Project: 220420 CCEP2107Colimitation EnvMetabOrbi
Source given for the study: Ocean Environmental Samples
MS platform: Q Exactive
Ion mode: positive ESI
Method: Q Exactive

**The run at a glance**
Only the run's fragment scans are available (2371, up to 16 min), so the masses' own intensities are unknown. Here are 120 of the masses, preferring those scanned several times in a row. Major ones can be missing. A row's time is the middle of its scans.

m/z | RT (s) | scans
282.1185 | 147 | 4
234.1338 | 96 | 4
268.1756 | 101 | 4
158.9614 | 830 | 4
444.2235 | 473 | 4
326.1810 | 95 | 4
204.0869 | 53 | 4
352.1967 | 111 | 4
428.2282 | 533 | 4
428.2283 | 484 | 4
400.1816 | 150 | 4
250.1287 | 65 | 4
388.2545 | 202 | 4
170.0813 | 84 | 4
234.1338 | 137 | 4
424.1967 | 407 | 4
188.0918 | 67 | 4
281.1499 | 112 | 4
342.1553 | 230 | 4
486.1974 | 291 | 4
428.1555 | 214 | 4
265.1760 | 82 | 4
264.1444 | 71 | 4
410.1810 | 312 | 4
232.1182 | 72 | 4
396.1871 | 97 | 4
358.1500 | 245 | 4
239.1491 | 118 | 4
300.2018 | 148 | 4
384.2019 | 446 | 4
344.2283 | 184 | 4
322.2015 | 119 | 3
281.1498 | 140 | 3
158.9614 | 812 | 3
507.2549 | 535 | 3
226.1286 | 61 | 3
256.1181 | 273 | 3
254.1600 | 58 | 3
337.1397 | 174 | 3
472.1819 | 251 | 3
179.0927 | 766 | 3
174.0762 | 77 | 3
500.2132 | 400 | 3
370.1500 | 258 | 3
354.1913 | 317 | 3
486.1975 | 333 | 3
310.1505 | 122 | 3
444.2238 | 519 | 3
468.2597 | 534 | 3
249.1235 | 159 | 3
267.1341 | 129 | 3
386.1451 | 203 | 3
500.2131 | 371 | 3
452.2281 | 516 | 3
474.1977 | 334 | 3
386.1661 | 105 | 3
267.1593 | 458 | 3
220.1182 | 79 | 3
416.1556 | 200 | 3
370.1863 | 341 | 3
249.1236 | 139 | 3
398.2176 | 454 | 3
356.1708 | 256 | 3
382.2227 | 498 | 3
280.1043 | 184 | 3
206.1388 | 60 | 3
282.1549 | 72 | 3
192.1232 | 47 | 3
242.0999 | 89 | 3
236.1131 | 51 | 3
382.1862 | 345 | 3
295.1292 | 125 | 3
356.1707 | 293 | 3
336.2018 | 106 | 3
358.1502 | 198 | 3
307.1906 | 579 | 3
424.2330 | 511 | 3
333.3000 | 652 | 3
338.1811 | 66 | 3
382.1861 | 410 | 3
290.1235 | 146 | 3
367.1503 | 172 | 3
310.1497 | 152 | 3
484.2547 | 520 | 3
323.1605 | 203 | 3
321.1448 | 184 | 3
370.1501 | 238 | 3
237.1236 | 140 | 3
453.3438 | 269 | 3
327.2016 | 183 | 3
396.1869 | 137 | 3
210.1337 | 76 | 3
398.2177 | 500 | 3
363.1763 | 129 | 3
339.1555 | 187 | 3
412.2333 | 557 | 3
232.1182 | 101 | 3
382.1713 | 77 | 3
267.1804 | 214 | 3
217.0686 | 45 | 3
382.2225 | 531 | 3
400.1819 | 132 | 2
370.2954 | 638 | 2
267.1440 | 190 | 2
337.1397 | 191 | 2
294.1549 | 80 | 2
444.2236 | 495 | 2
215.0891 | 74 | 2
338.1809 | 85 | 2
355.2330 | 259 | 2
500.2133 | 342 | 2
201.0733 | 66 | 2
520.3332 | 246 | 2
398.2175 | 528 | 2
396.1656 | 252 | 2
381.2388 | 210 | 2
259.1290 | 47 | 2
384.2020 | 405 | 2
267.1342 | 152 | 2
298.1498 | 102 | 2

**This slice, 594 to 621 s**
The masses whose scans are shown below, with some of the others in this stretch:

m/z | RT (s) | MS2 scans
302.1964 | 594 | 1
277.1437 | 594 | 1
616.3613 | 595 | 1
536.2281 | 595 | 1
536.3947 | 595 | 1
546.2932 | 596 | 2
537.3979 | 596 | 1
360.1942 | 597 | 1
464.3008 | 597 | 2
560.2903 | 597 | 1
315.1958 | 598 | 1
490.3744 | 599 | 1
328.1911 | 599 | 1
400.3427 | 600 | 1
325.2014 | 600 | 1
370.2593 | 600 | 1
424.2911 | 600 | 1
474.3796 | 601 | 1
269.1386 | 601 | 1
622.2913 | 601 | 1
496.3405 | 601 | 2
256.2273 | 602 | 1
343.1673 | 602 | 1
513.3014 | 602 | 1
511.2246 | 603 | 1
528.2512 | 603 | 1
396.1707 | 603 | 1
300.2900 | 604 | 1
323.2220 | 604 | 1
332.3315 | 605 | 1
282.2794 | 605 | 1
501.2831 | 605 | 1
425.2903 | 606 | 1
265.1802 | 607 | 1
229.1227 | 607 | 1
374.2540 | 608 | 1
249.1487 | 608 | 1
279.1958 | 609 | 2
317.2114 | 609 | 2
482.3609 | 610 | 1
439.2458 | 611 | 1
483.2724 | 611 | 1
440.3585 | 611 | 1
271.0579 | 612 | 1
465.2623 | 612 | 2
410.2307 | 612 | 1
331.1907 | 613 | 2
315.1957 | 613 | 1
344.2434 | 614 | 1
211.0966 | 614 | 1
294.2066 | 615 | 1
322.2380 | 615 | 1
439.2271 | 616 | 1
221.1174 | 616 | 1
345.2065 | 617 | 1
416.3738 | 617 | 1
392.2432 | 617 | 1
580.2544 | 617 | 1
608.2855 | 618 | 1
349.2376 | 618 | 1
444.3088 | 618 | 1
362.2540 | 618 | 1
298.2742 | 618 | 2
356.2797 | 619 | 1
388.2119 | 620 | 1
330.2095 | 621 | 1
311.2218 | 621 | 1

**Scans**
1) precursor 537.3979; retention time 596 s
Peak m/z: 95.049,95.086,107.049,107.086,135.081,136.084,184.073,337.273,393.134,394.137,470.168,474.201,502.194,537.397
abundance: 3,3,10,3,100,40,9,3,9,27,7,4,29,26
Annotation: Tentative composition C31H54NO6+. The selected precursor is its M+1 isotope peak. (p = 0.63)

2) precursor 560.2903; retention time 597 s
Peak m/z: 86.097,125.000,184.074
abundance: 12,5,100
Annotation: Tentative formulas, best first: C27H48NO7P2+ 0.41. Small ions: 86.097 C5H12N+.

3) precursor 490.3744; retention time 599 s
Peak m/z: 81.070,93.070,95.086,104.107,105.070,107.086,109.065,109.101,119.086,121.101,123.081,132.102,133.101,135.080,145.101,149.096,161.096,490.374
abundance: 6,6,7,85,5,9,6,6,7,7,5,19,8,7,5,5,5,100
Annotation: Tentatively LDGCC 16:0, CCCCCCCCCCCCCCCC(=O)OCC(O)COC(OCC[N+](C)(C)C)C(=O)[O-] or a related isomer (C26H51NO7, [M+H]+). (p = 0.67).
Peak formulas, by exact mass: 81.070: C6H9+; 93.070: C7H9+; 95.086: C7H11+; 104.107: C5H14NO+; 105.070: C8H9+; 107.086: C8H11+; 109.065: C7H9O+; 109.101: C8H13+; 119.086: C9H11+; 121.101: C9H13+; 123.081: C8H11O+; 132.102: C6H14NO2+; 133.101: C10H13+; 135.080: C9H11O+; 145.101: C11H13+; 149.096: C10H13O+; 161.096: C11H13O+; 490.374: precursor

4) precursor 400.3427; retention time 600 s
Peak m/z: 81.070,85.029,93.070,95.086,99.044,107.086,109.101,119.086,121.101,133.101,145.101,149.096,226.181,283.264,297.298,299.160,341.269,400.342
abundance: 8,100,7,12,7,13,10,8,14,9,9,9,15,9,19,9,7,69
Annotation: Tentative composition C23H46NO4+. (p = 0.85). Class: Fatty Acyls.
Peak formulas, by exact mass: 81.070: C6H9+; 85.029: C4H5O2+; 93.070: C7H9+; 95.086: C7H11+; 99.044: C5H7O2+; 107.086: C8H11+; 109.101: C8H13+; 119.086: C9H11+; 121.101: C9H13+; 133.101: C10H13+; 145.101: C11H13+; 149.096: C10H13O+; 226.181: C13H24NO2+; 283.264: C18H35O2+; 341.269: C20H37O4+; 400.342: precursor

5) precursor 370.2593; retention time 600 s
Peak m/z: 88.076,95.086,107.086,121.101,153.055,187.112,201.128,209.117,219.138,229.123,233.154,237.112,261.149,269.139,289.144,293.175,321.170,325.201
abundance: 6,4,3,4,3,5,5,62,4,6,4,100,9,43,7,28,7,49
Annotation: Tentative composition C20H36NO5+. (p = 0.58).
Peak formulas, by exact mass: 121.101: C9H13+; 187.112: C13H15O+; 201.128: C14H17O+; 209.117: C12H17O3+; 269.139: C14H21O5+; 293.175: C17H25O4+; 325.201: C18H29O5+

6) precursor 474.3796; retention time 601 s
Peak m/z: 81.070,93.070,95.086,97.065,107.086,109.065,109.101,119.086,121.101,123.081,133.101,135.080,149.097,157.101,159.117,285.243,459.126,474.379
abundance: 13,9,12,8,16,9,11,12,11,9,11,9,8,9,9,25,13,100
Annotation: Tentative composition C26H52NO6+. This scan alone may not settle the call. (p = 0.71).
Peak formulas, by exact mass: 81.070: C6H9+; 93.070: C7H9+; 95.086: C7H11+; 97.065: C6H9O+; 107.086: C8H11+; 109.065: C7H9O+; 109.101: C8H13+; 119.086: C9H11+; 121.101: C9H13+; 123.081: C8H11O+; 133.101: C10H13+; 135.080: C9H11O+; 149.097: C10H13O+; 157.101: C12H13+; 159.117: C12H15+; 285.243: C17H33O3+; 474.379: precursor

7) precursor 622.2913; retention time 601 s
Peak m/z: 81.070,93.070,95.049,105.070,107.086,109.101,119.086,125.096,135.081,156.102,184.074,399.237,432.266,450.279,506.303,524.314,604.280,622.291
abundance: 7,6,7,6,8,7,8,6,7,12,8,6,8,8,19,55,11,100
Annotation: Tentative formulas, best first: C33H46NNaO7P+ 0.18. Losses from the precursor: H2O to 604.280, H3PO4 to 524.314. Small ions: 156.102 C8H14NO2+, 135.081 C9H11O+, 125.096 C8H13O+, 119.086 C9H11+, 109.101 C8H13+, 107.086 C8H11+, 105.070 C8H9+, 95.049 C6H7O+, 93.070 C7H9+, 81.070 C6H9+.

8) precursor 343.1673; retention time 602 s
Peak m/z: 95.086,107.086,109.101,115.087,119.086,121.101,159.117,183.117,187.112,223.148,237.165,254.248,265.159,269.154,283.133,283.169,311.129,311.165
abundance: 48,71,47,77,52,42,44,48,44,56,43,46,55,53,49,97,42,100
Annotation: Tentative composition C18H28ClO4+. This ion alone may not settle the call. (p = 0.87).
Peak formulas, by exact mass: 95.086: C7H11+; 107.086: C8H11+; 109.101: C8H13+; 119.086: C9H11+; 121.101: C9H13+; 159.117: C12H15+; 183.117: C14H15+; 187.112: C13H15O+; 223.148: C17H19+; 237.165: C18H21+

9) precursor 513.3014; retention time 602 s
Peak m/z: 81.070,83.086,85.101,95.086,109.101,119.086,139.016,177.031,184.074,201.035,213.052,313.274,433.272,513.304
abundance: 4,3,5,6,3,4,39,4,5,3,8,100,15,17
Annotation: Tentative formulas, best first: C29H46NaO4S+ 0.09. Small ions: 95.086 C7H11+.

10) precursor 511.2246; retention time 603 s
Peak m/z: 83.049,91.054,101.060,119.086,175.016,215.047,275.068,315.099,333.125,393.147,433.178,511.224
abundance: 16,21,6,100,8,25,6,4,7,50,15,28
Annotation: Tentative composition C29H36O6P+. (p = 0.78).
Peak formulas, by exact mass: 83.049: C5H7O+; 91.054: C7H7+; 101.060: C5H9O2+; 119.086: C9H11+; 175.016: C6H8O4P+; 215.047: C9H12O4P+; 275.068: C11H16O6P+; 315.099: C14H20O6P+; 333.125: C18H22O4P+; 393.147: C20H26O6P+; 433.178: C23H30O6P+; 511.224: precursor
Candidates for C29H35O6P [M+H]+, with the chance of each: CC(C)(c1ccccc1)c1ccc(OP2(=O)OCC(CO)(CO)CO2)c(C(C)(C)c2ccccc2)c1 (in silico) 0.10; not listed 0.90

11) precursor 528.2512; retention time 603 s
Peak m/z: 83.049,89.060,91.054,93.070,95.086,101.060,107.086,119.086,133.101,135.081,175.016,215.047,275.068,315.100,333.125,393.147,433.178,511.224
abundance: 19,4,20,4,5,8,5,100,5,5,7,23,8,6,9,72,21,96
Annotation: Tentative composition C29H39NO6P+. (p = 0.75).
Peak formulas, by exact mass: 83.049: C5H7O+; 91.054: C7H7+; 95.086: C7H11+; 101.060: C5H9O2+; 107.086: C8H11+; 119.086: C9H11+; 133.101: C10H13+; 135.081: C9H11O+; 175.016: C6H8O4P+; 215.047: C9H12O4P+; 275.068: C11H16O6P+; 315.100: C14H20O6P+; 333.125: C18H22O4P+; 393.147: C20H26O6P+; 433.178: C23H30O6P+; 511.224: C29H36O6P+

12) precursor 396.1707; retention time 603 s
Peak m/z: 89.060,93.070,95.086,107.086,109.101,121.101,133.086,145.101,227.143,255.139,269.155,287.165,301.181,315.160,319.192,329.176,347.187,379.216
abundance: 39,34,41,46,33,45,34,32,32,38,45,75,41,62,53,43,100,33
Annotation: Tentative composition C18H32Cl2NO4+. This scan alone may not settle the call. (p = 0.89).
Peak formulas, by exact mass: 93.070: C7H9+; 95.086: C7H11+; 107.086: C8H11+; 109.101: C8H13+; 121.101: C9H13+; 145.101: C11H13+; 255.139: C14H22ClNO+•; 269.155: C15H24ClNO+•; 315.160: C16H26ClNO3+•; 329.176: C17H28ClNO3+•

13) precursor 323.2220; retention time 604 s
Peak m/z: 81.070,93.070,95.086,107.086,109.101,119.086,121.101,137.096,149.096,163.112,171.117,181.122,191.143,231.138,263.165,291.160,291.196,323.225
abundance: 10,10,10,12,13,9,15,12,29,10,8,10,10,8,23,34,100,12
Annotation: A weak lead: FA 18:4;O2 methyl ester, C19H30O4, [M+H]+. (p = 0.53).
Peak formulas, by exact mass: 81.070: C6H9+; 93.070: C7H9+; 95.086: C7H11+; 107.086: C8H11+; 109.101: C8H13+; 119.086: C9H11+; 121.101: C9H13+; 137.096: C9H13O+; 149.096: C10H13O+; 163.112: C11H15O+; 171.117: C13H15+; 181.122: C11H17O2+; 191.143: C13H19O+; 263.165: C16H23O3+; 291.196: C18H27O3+; 323.225: precursor

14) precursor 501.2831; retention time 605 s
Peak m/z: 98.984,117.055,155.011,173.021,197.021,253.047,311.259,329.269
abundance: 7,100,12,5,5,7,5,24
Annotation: A weak lead: LPG 16:0;O, C22H45O10P, [M+H]+. (p = 0.70).
Peak formulas, by exact mass: 98.984: H4O4P+; 117.055: C5H9O3+; 155.011: C3H8O5P+; 173.021: C3H10O6P+; 197.021: C5H10O6P+; 253.047: C8H14O7P+; 311.259: C19H35O3+; 329.269: C19H37O4+

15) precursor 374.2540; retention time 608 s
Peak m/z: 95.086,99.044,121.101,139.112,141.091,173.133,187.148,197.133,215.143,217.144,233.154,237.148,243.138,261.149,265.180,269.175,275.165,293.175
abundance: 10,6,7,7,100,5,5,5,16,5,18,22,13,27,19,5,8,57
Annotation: Ion C19H36NO6+, likely [M+NH4]+ of C19H32O6; structure open. (p = 0.71).
Peak formulas, by exact mass: 95.086: C7H11+; 99.044: C5H7O2+; 121.101: C9H13+; 139.112: C9H15O+; 141.091: C8H13O2+; 173.133: C13H17+; 187.148: C14H19+; 197.133: C15H17+; 217.144: C11H21O4+; 243.138: C16H19O2+; 261.149: C16H21O3+; 265.180: C16H25O3+; 269.175: C15H25O4+; 275.165: C17H23O3+; 293.175: C17H25O4+

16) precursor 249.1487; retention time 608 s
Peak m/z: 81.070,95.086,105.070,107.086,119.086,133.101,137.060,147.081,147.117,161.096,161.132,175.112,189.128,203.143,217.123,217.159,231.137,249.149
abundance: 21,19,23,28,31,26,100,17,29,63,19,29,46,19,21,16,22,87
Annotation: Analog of 1,7,7-Trimethyl-1,2,3,3a,5a,6,7,8-Octahydrocyclopenta[c]pentalene-4-Carboxylic Acid (CC1CCC2C(C(=O)O)=CC3CC(C)(C)CC132); mass difference +13.9793, +O -H2. That gives C15H20O3 ([M+H]+). The scaffold is a hypothesis.
Peak formulas, by exact mass: 81.070: C6H9+; 95.086: C7H11+; 105.070: C8H9+; 107.086: C8H11+; 119.086: C9H11+; 133.101: C10H13+; 137.060: C8H9O2+; 147.081: C10H11O+; 147.117: C11H15+; 161.096: C11H13O+; 161.132: C12H17+; 175.112: C12H15O+; 189.128: C13H17O+; 203.143: C14H19O+; 249.149: precursor

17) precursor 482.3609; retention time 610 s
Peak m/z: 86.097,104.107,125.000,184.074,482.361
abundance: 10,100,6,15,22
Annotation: Likely the lipid LPC O-16:0 (C24H52NO6P, [M+H]+). (p = 0.84).
Peak formulas, by exact mass: 86.097: C5H12N+; 104.107: C5H14NO+; 125.000: C2H6O4P+; 184.074: C5H15NO4P+; 482.361: precursor

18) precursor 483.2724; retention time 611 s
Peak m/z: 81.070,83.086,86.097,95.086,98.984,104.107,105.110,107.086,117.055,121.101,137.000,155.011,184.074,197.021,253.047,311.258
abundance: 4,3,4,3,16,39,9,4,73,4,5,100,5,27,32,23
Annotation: Likely the lipid LPG 16:1 (C22H43O9P, [M+H]+). (p = 0.76).
Peak formulas, by exact mass: 98.984: H4O4P+; 117.055: C5H9O3+; 137.000: C3H6O4P+; 155.011: C3H8O5P+; 197.021: C5H10O6P+; 253.047: C8H14O7P+; 311.258: C19H35O3+

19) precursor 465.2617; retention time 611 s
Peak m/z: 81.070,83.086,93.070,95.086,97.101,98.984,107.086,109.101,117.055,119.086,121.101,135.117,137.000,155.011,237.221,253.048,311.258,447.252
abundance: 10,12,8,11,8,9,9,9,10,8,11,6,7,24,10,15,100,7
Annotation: Tentative composition C22H42O8P+. (p = 0.81).
Peak formulas, by exact mass: 81.070: C6H9+; 83.086: C6H11+; 93.070: C7H9+; 95.086: C7H11+; 97.101: C7H13+; 98.984: H4O4P+; 107.086: C8H11+; 109.101: C8H13+; 117.055: C5H9O3+; 119.086: C9H11+; 121.101: C9H13+; 135.117: C10H15+; 137.000: C3H6O4P+; 155.011: C3H8O5P+; 237.221: C16H29O+; 253.048: C8H14O7P+; 311.258: C19H35O3+; 447.252: C22H40O7P+

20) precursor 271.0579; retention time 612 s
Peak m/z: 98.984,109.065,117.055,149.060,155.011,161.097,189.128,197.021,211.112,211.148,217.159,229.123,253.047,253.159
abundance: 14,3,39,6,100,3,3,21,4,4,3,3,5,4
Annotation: Tentative formulas, best first: C8H16O8P+ 0.86; C13H12NaO5+ 0.12. Top candidate: [M+H]+ of C8H15O8P. Assuming C8H16O8P+: assigned product ions: 253.047 C8H14O7P+, 197.021 C5H10O6P+, 155.011 C3H8O5P+, 117.055 C5H9O3+, 98.984 H4O4P+.

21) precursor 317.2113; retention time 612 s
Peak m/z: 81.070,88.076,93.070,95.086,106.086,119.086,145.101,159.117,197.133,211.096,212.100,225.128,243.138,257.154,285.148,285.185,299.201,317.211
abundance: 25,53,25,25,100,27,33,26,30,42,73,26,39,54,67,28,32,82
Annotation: Ion formula C20H29O3+; adduct and structure open. (p = 1.00).
Peak formulas, by exact mass: 81.070: C6H9+; 93.070: C7H9+; 95.086: C7H11+; 119.086: C9H11+; 145.101: C11H13+; 159.117: C12H15+; 197.133: C15H17+; 243.138: C16H19O2+; 257.154: C17H21O2+; 285.185: C19H25O2+; 299.201: C20H27O2+; 317.211: precursor

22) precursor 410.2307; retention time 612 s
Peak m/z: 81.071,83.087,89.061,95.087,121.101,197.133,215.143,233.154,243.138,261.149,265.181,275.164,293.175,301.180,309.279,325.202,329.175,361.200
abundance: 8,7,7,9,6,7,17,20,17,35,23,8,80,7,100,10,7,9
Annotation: Small ions: 121.101 C9H13+.

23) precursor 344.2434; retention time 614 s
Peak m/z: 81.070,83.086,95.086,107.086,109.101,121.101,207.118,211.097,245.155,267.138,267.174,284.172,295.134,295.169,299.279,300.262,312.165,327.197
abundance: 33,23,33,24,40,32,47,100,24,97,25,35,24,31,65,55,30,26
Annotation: Ion formula C18H34NO5+; adduct and structure open. This ion alone may not settle the call.

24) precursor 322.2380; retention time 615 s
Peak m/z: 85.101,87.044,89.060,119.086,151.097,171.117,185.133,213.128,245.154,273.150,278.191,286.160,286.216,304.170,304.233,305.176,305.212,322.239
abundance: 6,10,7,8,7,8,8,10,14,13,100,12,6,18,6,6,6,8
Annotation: Ion C19H32NO3+, likely [M+NH4]+ of C19H28O3; structure open. Some main peaks are unassigned, so the spectrum may be mixed.

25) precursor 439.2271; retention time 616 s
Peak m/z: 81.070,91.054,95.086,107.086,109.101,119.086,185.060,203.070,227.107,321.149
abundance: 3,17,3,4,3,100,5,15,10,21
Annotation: Tentative formulas, best first: C30H31O3+ 0.87. Assuming C30H31O3+: assigned ions: 321.149 C21H21O3+, 227.107 C15H15O2+, 203.070 C12H11O3+, 185.060 C12H9O2+, 119.086 C9H11+, 107.086 C8H11+, 91.054 C7H7+.

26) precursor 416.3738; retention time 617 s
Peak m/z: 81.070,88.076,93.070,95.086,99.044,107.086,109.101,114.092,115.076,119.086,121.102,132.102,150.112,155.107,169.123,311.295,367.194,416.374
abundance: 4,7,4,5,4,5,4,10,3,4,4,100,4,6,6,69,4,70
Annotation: Tentatively CCCCCCCCCCCCCCCCCC(=O)OCCN(CCO)CCO or a related isomer (C24H49NO4, [M+H]+). (p = 0.61). Class: Fatty Acyls.
Peak formulas, by exact mass: 81.070: C6H9+; 88.076: C4H10NO+; 93.070: C7H9+; 95.086: C7H11+; 107.086: C8H11+; 109.101: C8H13+; 114.092: C6H12NO+; 132.102: C6H14NO2+; 155.107: C9H15O2+; 169.123: C10H17O2+; 311.295: C20H39O2+; 416.374: precursor

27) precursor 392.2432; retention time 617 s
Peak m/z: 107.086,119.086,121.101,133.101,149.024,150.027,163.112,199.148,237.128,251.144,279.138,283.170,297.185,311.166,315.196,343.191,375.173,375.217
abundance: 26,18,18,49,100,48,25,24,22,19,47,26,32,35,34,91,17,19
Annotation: Ion C22H34NO5+, likely [M+NH4]+ of C22H30O5; structure open. (p = 0.89).
Peak formulas, by exact mass: 107.086: C8H11+; 119.086: C9H11+; 121.101: C9H13+; 133.101: C10H13+; 149.024: C8H5O3+; 163.112: C11H15O+; 199.148: C15H19+; 279.138: C19H19O2+; 283.170: C19H23O2+; 297.185: C20H25O2+; 315.196: C20H27O3+; 343.191: C21H27O4+; 375.217: C22H31O5+

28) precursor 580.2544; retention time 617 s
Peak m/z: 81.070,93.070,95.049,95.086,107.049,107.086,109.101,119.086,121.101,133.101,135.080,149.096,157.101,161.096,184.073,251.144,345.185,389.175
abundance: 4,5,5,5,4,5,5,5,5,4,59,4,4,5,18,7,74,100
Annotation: Tentative formulas, best first: C32H38NO9+ 0.74. Assuming C32H38NO9+: peaks explained: 389.175 C25H25O4+, 345.185 C24H25O2+, 161.096 C11H13O+, 135.080 C9H11O+, 133.101 C10H13+, 121.101 C9H13+, 119.086 C9H11+, 109.101 C8H13+, 107.086 C8H11+, 95.086 C7H11+, 95.049 C6H7O+, 93.070 C7H9+.

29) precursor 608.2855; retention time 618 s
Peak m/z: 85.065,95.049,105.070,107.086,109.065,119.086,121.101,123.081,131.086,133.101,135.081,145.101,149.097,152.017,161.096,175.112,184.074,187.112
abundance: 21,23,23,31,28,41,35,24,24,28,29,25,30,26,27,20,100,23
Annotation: Tentative formulas, best first: C34H42NO9+ 0.67. Assuming C34H42NO9+: assigned ions: 187.112 C13H15O+, 175.112 C12H15O+, 161.096 C11H13O+, 149.097 C10H13O+, 145.101 C11H13+, 135.081 C9H11O+, 133.101 C10H13+, 131.086 C10H11+, 123.081 C8H11O+, 121.101 C9H13+, 119.086 C9H11+, 109.065 C7H9O+, 107.086 C8H11+, 105.070 C8H9+, 95.049 C6H7O+, 85.065 C5H9O+.

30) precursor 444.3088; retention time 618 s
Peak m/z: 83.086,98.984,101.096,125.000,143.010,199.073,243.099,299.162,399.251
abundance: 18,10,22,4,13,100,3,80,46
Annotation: Ion C20H47NO7P+, likely [M+NH4]+ of C20H43O7P; structure open. (p = 0.85).
Peak formulas, by exact mass: 83.086: C6H11+; 98.984: H4O4P+; 101.096: C6H13O+; 143.010: C2H8O5P+; 199.073: C6H16O5P+; 299.162: C12H28O6P+; 399.251: C18H40O7P+
Candidates for C20H43O7P [M+NH4]+, with the chance of each: CCCCCCOCCOP(=O)(OCCOCCCC)OCCOCCCC (in silico) 0.10; not listed 0.90

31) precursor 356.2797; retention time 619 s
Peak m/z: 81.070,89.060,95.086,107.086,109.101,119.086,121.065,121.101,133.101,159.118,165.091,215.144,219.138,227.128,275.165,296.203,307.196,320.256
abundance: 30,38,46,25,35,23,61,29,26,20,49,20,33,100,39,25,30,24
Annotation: Tentative composition C20H38NO4+. (p = 0.81).
Peak formulas, by exact mass: 81.070: C6H9+; 95.086: C7H11+; 107.086: C8H11+; 109.101: C8H13+; 119.086: C9H11+; 121.065: C8H9O+; 121.101: C9H13+; 133.101: C10H13+; 159.118: C12H15+; 165.091: C10H13O2+; 227.128: C12H19O4+

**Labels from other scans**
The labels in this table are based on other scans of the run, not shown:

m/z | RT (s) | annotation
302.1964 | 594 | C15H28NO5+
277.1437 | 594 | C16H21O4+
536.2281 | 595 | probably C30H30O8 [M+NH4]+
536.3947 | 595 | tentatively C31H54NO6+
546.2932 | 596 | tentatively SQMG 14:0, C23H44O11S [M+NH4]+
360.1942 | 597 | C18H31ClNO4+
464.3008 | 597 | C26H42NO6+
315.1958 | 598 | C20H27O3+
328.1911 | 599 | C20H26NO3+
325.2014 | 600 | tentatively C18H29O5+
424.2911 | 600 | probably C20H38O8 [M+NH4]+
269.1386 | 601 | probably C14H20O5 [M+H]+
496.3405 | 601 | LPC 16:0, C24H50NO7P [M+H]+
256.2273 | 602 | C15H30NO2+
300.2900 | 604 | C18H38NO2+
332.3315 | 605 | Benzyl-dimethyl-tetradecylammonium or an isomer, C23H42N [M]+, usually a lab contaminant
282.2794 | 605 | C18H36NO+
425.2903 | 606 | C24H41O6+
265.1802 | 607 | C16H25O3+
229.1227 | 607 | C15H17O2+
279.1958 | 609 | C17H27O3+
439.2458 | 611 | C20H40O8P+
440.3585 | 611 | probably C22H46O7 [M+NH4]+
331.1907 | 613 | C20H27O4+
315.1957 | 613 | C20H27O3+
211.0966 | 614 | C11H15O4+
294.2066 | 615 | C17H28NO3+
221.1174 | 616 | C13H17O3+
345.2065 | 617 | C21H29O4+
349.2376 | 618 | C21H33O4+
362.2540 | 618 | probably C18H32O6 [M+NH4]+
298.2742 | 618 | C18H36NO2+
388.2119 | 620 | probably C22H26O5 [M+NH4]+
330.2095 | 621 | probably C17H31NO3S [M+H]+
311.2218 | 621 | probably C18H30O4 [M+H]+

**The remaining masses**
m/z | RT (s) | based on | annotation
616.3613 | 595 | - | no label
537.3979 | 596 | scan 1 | perhaps an isotope peak of C31H54NO6+
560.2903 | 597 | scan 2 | no label
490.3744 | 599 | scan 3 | tentatively LDGCC 16:0 or an isomer, C26H51NO7 [M+H]+
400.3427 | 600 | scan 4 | tentatively C23H46NO4+
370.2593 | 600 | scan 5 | tentatively C20H36NO5+
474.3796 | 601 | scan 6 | tentatively C26H52NO6+
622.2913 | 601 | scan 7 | no label
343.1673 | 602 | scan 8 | tentatively C18H28ClO4+
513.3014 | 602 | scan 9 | no label
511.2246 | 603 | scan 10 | tentatively C29H36O6P+
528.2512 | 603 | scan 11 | tentatively C29H39NO6P+
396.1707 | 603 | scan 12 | tentatively C18H32Cl2NO4+
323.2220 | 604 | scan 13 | tentatively FA 18:4;O2 methyl ester, C19H30O4 [M+H]+
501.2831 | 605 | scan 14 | tentatively LPG 16:0;O, C22H45O10P [M+H]+
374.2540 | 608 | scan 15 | probably C19H32O6 [M+NH4]+
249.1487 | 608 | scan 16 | probably C15H20O3 [M+H]+
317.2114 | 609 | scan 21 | C20H29O3+
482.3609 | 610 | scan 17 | likely LPC O-16:0, C24H52NO6P [M+H]+
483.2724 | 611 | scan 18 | likely LPG 16:1, C22H43O9P [M+H]+
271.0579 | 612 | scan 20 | no label
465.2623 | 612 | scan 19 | tentatively C22H42O8P+
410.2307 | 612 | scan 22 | no label
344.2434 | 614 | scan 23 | probably C18H34NO5+
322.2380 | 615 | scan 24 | probably C19H28O3 [M+NH4]+ (the spectrum may be mixed)
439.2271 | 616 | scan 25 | no label
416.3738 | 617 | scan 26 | tentatively CCCCCCCCCCCCCCCCCC(=O)OCCN(CCO)CCO or an isomer, C24H49NO4 [M+H]+, usually a lab contaminant
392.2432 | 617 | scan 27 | probably C22H30O5 [M+NH4]+
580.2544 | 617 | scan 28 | no label
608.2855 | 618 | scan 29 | no label
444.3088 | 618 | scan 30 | probably C20H43O7P [M+NH4]+
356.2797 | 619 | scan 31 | tentatively C20H38NO4+